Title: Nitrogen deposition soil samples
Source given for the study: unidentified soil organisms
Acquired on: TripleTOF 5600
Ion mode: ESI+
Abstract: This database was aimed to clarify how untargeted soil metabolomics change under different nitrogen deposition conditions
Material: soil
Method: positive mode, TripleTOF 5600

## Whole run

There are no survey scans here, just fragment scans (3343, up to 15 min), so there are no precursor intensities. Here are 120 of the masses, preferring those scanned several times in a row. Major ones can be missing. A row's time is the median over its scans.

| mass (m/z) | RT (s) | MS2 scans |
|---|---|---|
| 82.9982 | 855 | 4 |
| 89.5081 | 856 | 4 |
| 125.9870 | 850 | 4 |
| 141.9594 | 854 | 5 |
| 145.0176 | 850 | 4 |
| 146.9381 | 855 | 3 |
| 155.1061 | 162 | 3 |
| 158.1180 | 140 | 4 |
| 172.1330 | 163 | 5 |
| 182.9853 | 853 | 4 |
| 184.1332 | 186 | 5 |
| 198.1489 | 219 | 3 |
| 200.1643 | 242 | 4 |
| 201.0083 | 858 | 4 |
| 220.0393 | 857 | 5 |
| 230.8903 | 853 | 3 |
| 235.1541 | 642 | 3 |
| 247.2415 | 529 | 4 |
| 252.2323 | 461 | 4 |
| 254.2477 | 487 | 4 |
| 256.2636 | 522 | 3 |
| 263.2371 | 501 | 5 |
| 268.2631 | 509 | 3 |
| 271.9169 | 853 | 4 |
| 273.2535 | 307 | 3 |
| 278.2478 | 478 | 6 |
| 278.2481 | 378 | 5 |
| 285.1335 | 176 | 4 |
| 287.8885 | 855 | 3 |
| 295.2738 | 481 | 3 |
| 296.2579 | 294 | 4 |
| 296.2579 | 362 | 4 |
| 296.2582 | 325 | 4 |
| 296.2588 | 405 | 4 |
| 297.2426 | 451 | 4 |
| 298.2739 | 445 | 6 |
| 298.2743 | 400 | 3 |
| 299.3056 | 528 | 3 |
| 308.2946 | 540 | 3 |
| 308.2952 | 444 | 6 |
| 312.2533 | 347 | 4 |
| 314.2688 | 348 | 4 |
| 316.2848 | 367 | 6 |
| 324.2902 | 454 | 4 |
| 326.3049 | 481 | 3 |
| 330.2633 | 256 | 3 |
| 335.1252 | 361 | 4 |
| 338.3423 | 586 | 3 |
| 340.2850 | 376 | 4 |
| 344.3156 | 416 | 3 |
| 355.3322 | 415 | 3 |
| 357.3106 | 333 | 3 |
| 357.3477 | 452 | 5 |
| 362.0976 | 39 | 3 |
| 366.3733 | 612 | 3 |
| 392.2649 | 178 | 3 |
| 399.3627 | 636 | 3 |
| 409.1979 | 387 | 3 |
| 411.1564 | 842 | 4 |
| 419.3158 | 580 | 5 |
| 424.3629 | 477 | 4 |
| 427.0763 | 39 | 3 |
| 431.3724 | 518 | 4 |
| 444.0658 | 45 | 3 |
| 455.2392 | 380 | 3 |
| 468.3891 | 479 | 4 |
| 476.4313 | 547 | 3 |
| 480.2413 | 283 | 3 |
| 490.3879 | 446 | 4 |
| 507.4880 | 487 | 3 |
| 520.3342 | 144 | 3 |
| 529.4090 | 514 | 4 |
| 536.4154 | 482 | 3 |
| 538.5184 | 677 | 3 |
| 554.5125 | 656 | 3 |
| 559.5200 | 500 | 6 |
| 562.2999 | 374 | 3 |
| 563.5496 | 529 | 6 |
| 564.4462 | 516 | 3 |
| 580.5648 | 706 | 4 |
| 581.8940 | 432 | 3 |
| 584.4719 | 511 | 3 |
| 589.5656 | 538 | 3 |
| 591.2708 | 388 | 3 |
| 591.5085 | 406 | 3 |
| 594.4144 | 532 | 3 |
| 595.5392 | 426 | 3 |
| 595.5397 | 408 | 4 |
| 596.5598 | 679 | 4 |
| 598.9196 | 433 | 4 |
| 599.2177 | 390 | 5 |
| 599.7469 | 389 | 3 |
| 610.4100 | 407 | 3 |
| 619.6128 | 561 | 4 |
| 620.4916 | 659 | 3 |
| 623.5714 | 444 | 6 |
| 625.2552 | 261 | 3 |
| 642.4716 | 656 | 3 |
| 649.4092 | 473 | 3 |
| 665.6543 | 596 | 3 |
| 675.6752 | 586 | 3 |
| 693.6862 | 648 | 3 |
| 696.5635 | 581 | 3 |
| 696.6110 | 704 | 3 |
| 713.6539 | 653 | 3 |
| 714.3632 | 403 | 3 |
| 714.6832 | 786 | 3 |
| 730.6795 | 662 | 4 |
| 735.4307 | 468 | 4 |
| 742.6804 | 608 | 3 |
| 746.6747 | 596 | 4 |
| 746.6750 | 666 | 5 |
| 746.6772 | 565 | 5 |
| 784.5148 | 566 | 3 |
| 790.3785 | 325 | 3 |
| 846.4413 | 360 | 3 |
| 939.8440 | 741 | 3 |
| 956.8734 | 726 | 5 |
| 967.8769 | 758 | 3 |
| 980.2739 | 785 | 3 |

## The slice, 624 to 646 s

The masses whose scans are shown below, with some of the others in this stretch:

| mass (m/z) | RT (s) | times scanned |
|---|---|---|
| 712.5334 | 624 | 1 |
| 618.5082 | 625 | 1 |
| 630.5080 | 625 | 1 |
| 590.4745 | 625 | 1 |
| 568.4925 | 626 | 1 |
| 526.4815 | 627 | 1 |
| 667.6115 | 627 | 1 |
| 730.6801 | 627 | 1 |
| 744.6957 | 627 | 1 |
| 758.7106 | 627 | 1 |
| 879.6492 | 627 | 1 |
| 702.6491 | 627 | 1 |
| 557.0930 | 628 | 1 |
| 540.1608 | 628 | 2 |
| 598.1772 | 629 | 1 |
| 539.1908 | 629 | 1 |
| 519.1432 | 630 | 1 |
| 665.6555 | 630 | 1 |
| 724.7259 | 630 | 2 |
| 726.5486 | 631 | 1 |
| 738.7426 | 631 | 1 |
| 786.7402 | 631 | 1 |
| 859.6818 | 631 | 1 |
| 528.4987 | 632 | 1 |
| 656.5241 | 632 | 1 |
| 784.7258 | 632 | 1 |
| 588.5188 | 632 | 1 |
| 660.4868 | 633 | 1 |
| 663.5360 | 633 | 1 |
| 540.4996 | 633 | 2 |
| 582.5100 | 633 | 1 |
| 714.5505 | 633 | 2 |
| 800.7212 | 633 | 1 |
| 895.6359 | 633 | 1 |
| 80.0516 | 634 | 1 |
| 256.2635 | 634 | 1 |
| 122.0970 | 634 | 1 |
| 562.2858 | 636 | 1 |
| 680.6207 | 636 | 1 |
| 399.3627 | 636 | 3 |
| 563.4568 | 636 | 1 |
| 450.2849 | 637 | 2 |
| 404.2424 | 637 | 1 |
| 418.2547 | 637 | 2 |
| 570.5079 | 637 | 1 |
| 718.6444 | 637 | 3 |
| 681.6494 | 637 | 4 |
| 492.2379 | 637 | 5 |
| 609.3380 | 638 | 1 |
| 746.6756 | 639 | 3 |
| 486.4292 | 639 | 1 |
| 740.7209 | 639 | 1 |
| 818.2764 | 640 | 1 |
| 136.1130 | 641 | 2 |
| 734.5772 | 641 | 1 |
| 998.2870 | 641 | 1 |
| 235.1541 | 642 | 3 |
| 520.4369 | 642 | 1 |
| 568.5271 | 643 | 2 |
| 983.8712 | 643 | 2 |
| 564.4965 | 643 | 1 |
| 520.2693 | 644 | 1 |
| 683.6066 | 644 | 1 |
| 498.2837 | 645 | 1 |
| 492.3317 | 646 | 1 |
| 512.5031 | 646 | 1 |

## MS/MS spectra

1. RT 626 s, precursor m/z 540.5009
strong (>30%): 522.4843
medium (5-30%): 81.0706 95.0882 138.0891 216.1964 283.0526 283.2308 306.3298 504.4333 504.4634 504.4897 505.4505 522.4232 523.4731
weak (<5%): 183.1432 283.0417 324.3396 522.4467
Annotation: Tentative composition C33H66NO4+.

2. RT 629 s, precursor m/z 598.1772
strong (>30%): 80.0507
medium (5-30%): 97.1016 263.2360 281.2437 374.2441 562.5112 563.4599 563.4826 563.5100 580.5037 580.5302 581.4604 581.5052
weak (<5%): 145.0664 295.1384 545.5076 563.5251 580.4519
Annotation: Tentative composition C26H32NO15+.

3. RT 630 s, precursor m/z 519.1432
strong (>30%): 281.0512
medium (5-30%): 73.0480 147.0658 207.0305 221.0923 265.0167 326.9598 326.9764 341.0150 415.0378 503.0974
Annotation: Reads as siloxane background ion. (p = 0.95)

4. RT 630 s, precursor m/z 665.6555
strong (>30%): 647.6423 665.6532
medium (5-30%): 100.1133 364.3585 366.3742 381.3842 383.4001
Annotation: Ion formula C42H85N2O3+; adduct and structure open. (p = 1.00).
Peak formulas, by exact mass: 364.3585: C24H46NO+; 366.3742: C24H48NO+; 381.3842: C24H49N2O+; 383.4001: C24H51N2O+; 647.6423: C42H83N2O2+ loss of H2O; 665.6532: C42H85N2O3+ (precursor)

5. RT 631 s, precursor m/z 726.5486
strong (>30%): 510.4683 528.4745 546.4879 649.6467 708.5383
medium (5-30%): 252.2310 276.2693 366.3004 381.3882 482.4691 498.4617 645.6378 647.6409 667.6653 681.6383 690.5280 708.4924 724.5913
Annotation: Likely formula C41H75NO9 ([M+H]+, ion C41H76NO9+). (p = 0.95).
Peak formulas, by exact mass: 252.2310: C16H30NO+; 276.2693: C19H34N+; 366.3004: C22H40NO3+; 546.4879: C35H64NO3+ loss of C6H12O6; 690.5280: C41H72NO7+ loss of 2 H2O; 708.5383: C41H74NO8+ loss of H2O

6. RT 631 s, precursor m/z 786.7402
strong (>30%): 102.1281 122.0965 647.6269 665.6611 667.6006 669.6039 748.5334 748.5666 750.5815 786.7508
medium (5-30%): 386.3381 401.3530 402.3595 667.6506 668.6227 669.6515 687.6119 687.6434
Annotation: Fragments with one fitting formula: 122.0965 C8H12N+, 102.1281 C6H16N+. No formula scored well. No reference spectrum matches.

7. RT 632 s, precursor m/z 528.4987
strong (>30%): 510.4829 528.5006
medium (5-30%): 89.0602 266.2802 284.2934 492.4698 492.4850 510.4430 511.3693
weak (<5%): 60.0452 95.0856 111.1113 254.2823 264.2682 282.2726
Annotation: Ion formula C32H66NO4+; adduct and structure open.

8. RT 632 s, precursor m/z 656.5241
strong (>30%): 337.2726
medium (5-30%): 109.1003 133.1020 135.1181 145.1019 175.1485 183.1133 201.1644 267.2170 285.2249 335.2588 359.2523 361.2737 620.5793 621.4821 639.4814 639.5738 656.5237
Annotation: Tentative composition C41H70NO5+.
Peak formulas, by exact mass: 109.1003: C8H13+; 133.1020: C10H13+; 135.1181: C10H15+; 145.1019: C11H13+; 175.1485: C13H19+; 201.1644: C15H21+; 335.2588: C21H35O3+; 337.2726: C21H37O3+; 361.2737: C23H37O3+; 656.5237: C41H70NO5+ (precursor)

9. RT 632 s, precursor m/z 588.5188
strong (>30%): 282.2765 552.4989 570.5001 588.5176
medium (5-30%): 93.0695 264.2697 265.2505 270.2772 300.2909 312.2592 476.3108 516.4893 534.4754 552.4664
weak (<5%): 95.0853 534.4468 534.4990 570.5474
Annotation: Tentative composition C34H70NO6+. This scan alone may not settle the call.

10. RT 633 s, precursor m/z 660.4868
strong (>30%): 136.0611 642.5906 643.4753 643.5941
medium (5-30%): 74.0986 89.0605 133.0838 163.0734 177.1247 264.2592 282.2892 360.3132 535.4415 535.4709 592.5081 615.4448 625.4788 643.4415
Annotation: Fragments with one fitting formula: 89.0605 C4H9O2+. No formula scored well. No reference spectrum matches.

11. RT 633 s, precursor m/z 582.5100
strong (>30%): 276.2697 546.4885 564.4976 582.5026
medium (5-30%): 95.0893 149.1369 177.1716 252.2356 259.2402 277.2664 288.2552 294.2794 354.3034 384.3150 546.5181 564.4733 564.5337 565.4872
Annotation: Precursor loses H2O to 564.4976, 2 H2O to 546.4885. No formula scored well. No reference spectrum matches.

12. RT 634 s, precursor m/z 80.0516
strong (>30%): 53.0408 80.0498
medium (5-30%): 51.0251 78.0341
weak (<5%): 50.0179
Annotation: Ion formula C5H6N+; adduct and structure open.

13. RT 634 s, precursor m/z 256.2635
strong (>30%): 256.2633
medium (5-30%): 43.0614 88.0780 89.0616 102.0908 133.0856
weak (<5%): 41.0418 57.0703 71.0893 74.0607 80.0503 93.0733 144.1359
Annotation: Ion formula C16H34NO+; adduct and structure open.

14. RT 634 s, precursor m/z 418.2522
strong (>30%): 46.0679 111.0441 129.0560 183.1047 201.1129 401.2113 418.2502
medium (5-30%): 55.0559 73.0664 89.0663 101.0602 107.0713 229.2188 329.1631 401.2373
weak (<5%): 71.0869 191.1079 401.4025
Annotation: Fragments with one fitting formula: 107.0713 C4H11O3+, 101.0602 C5H9O2+. No formula scored well. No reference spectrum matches.

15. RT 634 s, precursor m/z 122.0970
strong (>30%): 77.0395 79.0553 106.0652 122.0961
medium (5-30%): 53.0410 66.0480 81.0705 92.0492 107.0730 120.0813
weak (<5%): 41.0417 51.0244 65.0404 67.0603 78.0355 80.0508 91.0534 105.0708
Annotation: Ion formula C8H12N+; adduct and structure open. (p = 1.00).
Peak formulas, by exact mass: 77.0395: C6H5+ loss of C2H7N; 79.0553: C6H7+ loss of C2H5N; 81.0705: C6H9+ loss of C2H3N; 92.0492: C6H6N+ loss of C2H6; 105.0708: C8H9+ loss of NH3; 106.0652: C7H8N+ loss of CH4; 107.0730: C7H9N+•; 122.0961: C8H12N+ (precursor)

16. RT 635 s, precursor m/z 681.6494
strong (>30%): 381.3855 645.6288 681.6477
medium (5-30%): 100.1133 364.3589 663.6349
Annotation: Likely formula C42H84N2O4 ([M+H]+, ion C42H85N2O4+). (p = 0.98).
Candidates for C42H84N2O4 [M+H]+, with the chance of each: CCCCCCC(O)CCCCCCCCCCC(=O)NCCCCCCNC(=O)CCCCCCCCCCC(O)CCCCCC (0.46); CCCCCCCCC(O)CCCCCCCCC(=O)NCCCCCCNC(=O)CCCCCCCCC(O)CCCCCCCC (0.05); not listed (0.49)
Peak formulas, by exact mass: 100.1133: C6H14N+; 364.3589: C24H46NO+; 381.3855: C24H49N2O+; 645.6288: C42H81N2O2+ loss of 2 H2O; 681.6477: C42H85N2O4+ (precursor)

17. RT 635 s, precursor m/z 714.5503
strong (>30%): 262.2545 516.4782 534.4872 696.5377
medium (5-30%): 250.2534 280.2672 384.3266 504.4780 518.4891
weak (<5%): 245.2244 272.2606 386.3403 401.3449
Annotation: A weak lead: HexCer 34:2;O3, C40H75NO9, [M+H]+. (p = 0.58).
Peak formulas, by exact mass: 250.2534: C17H32N+; 262.2545: C18H32N+; 384.3266: C26H42NO+; 504.4780: C33H62NO2+; 516.4782: C34H62NO2+ loss of C6H14O7; 534.4872: C34H64NO3+ loss of C6H12O6; 696.5377: C40H74NO8+ loss of H2O

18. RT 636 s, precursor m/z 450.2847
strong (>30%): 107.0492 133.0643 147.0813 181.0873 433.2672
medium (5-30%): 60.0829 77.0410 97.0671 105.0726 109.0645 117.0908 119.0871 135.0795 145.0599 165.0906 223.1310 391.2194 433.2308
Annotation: Likely formula C25H36O6 ([M+NH4]+, ion C25H40NO6+). (p = 0.95). Likely class: Benzene and substituted derivatives.
Peak formulas, by exact mass: 107.0492: C7H7O+; 109.0645: C7H9O+; 117.0908: C6H13O2+; 133.0643: C9H9O+; 135.0795: C9H11O+; 147.0813: C10H11O+; 165.0906: C10H13O2+; 181.0873: C10H13O3+

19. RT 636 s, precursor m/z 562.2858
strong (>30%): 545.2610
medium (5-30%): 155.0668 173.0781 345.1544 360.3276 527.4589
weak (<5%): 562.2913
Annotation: Tentative composition C26H44NO12+. (p = 0.69).
Peak formulas, by exact mass: 345.1544: C16H25O8+; 545.2610: C26H41O12+ loss of NH3; 562.2913: C26H44NO12+ (precursor)

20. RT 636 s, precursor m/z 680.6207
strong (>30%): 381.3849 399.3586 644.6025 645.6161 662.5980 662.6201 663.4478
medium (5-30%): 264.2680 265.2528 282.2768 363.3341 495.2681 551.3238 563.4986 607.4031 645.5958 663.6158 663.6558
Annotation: Tentative composition C42H82NO5+.

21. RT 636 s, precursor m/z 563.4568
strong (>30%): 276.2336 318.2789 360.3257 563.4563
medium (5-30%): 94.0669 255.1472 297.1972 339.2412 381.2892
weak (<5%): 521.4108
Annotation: Likely formula C37H58N2O2 ([M+H]+, ion C37H59N2O2+). (p = 0.97).
Candidates for C37H58N2O2 [M+H]+, with the chance of each: CCCCCCCCCCCC(=O)N(C(=O)Nc1c(C(C)C)cccc1C(C)C)c1c(C(C)C)cccc1C(C)C (in silico) (0.15); not listed (0.85)
Peak formulas, by exact mass: 276.2336: C18H30NO+; 297.1972: C19H25N2O+; 318.2789: C21H36NO+; 339.2412: C22H31N2O+; 360.3257: C24H42NO+; 381.2892: C25H37N2O+ loss of C12H22O; 563.4563: C37H59N2O2+ (precursor)

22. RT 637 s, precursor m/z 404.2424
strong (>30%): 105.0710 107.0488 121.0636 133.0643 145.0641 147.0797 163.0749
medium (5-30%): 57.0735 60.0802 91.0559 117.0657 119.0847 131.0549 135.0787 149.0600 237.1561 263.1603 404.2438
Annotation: Likely formula C23H33NO5 ([M+H]+, ion C23H34NO5+). (p = 0.87).
Peak formulas, by exact mass: 60.0802: C3H10N+; 105.0710: C8H9+; 107.0488: C7H7O+; 119.0847: C9H11+; 133.0643: C9H9O+; 145.0641: C10H9O+; 147.0797: C10H11O+; 149.0600: C9H9O2+; 163.0749: C10H11O2+; 404.2438: C23H34NO5+ (precursor)

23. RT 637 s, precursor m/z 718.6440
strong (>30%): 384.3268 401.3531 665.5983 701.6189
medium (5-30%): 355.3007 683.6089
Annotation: Likely formula C44H80N2O4 ([M+NH4]+, ion C44H84N3O4+). (p = 0.72).
Peak formulas, by exact mass: 355.3007: C25H39O+; 384.3268: C26H42NO+; 401.3531: C26H45N2O+; 665.5983: C44H77N2O2+ loss of 2 H2O + NH3; 683.6089: C44H79N2O3+ loss of H2O + NH3; 701.6189: C44H81N2O4+ loss of NH3

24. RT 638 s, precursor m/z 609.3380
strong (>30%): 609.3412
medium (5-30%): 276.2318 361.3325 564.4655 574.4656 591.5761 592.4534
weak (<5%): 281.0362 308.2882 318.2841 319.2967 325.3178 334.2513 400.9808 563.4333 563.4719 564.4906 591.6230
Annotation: Tentative composition C34H50NaO8+. Another ion of the same compound would help confirm this.

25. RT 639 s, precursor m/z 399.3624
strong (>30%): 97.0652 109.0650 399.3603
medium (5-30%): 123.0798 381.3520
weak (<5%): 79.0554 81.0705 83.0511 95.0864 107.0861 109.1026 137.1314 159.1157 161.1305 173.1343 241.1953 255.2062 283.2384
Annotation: Tentatively campest-4-en-3-one, CC(C)C(C)CCC(C)C1CCC2C3CCC4=CC(=O)CCC4(C)C3CCC12C (C28H46O, [M+H]+). (p = 0.69).
Candidates for C28H46O [M+H]+, with the chance of each: campest-4-en-3-one, CC(C)C(C)CCC(C)C1CCC2C3CCC4=CC(=O)CCC4(C)C3CCC12C (0.69); CCC(C)CCCC(C)C1CCC2C3CCC4=CC(=O)CCC4(C)C3CCC12C (0.03); not listed (0.28)
Peak formulas, by exact mass: 79.0554: C6H7+; 81.0705: C6H9+; 95.0864: C7H11+; 97.0652: C6H9O+; 107.0861: C8H11+; 109.0650: C7H9O+; 123.0798: C8H11O+; 241.1953: C18H25+ loss of C10H22O; 381.3520: C28H45+ loss of H2O; 399.3603: C28H47O+ (precursor)

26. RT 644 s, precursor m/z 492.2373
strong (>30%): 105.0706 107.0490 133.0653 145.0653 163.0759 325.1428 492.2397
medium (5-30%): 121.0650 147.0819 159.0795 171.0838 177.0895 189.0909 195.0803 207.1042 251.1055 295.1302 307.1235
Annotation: Likely formula C29H30O6 ([M+NH4]+, ion C29H34NO6+). (p = 0.95).
Candidates for C29H30O6 [M+NH4]+, with the chance of each: c1ccc(OCC2CO2)c(Cc2cccc(Cc3ccccc3OCC3CO3)c2OCC2CO2)c1 (0.09); CC(c1ccc(OCC2CO2)cc1)(c1ccc(OCC2CO2)cc1)c1ccc(OCC2CO2)cc1 (0.06); c1cc(OCC2CO2)ccc1Cc1ccc(Cc2ccc(OCC3CO3)cc2)c(OCC2CO2)c1 (0.04); not listed (0.81)
Peak formulas, by exact mass: 105.0706: C8H9+; 107.0490: C7H7O+; 121.0650: C8H9O+; 133.0653: C9H9O+; 145.0653: C10H9O+; 163.0759: C10H11O2+; 189.0909: C12H13O2+; 195.0803: C14H11O+; 207.1042: C15H13N+•; 251.1055: C17H15O2+; 325.1428: C20H21O4+ loss of C9H13NO2; 492.2397: C29H34NO6+ (precursor)

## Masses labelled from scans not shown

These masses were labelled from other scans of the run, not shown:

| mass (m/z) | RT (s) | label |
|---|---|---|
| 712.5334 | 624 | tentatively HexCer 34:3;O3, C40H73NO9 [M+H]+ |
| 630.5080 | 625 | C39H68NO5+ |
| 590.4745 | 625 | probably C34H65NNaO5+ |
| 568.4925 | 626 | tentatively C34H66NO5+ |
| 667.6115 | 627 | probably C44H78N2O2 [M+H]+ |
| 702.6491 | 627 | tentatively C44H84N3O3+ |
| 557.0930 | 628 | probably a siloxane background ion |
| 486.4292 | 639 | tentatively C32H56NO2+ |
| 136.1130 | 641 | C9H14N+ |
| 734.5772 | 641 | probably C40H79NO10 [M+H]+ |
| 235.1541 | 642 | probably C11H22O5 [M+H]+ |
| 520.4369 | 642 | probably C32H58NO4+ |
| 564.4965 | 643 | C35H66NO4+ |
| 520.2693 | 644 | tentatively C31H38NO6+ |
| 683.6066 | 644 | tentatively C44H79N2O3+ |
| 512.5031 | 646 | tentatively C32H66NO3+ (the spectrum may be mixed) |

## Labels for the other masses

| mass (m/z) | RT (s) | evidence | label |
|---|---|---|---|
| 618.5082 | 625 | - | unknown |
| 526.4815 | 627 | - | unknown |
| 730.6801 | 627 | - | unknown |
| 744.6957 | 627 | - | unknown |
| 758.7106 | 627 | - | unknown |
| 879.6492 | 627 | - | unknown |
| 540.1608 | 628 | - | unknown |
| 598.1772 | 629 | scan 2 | tentatively C26H32NO15+ |
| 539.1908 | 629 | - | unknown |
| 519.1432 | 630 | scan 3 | probably a siloxane background ion |
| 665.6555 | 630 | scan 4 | C42H85N2O3+ |
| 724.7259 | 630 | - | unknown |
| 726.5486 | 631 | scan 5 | probably C41H75NO9 [M+H]+ |
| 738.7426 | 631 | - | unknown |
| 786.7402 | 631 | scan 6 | unknown |
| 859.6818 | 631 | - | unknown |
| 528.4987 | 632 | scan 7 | probably C32H66NO4+ |
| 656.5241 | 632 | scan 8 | tentatively C41H70NO5+ |
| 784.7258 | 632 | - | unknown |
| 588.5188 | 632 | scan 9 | tentatively C34H70NO6+ |
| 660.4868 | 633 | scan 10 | unknown |
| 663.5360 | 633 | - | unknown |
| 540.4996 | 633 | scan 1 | tentatively C33H66NO4+ |
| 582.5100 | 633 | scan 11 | unknown |
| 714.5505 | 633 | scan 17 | tentatively HexCer 34:2;O3, C40H75NO9 [M+H]+ |
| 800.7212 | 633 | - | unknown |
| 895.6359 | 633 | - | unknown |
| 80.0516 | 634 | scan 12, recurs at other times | probably C5H6N+ (perhaps background, or a peak's tail) |
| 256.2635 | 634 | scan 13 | probably C16H34NO+ |
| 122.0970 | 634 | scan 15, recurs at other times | C8H12N+ (perhaps background, or a peak's tail) |
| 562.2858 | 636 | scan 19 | tentatively C26H44NO12+ |
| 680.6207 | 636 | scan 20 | tentatively C42H82NO5+ |
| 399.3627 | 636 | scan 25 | tentatively campest-4-en-3-one, C28H46O [M+H]+ |
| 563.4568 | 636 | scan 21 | probably C37H58N2O2 [M+H]+ |
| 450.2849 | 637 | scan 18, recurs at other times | probably C25H36O6 [M+NH4]+ (perhaps background, or a peak's tail) |
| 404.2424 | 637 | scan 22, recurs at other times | probably C23H33NO5 [M+H]+ (perhaps background, or a peak's tail) |
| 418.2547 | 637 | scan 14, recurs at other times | unknown (perhaps background, or a peak's tail) |
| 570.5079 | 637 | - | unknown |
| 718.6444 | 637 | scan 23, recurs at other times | probably C44H80N2O4 [M+NH4]+ (perhaps background, or a peak's tail) |
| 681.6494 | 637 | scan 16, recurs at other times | probably C42H84N2O4 [M+H]+ (perhaps background, or a peak's tail) |
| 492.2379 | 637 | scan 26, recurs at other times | probably C29H30O6 [M+NH4]+ (perhaps background, or a peak's tail) |
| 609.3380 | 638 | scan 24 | tentatively C34H50NaO8+ |
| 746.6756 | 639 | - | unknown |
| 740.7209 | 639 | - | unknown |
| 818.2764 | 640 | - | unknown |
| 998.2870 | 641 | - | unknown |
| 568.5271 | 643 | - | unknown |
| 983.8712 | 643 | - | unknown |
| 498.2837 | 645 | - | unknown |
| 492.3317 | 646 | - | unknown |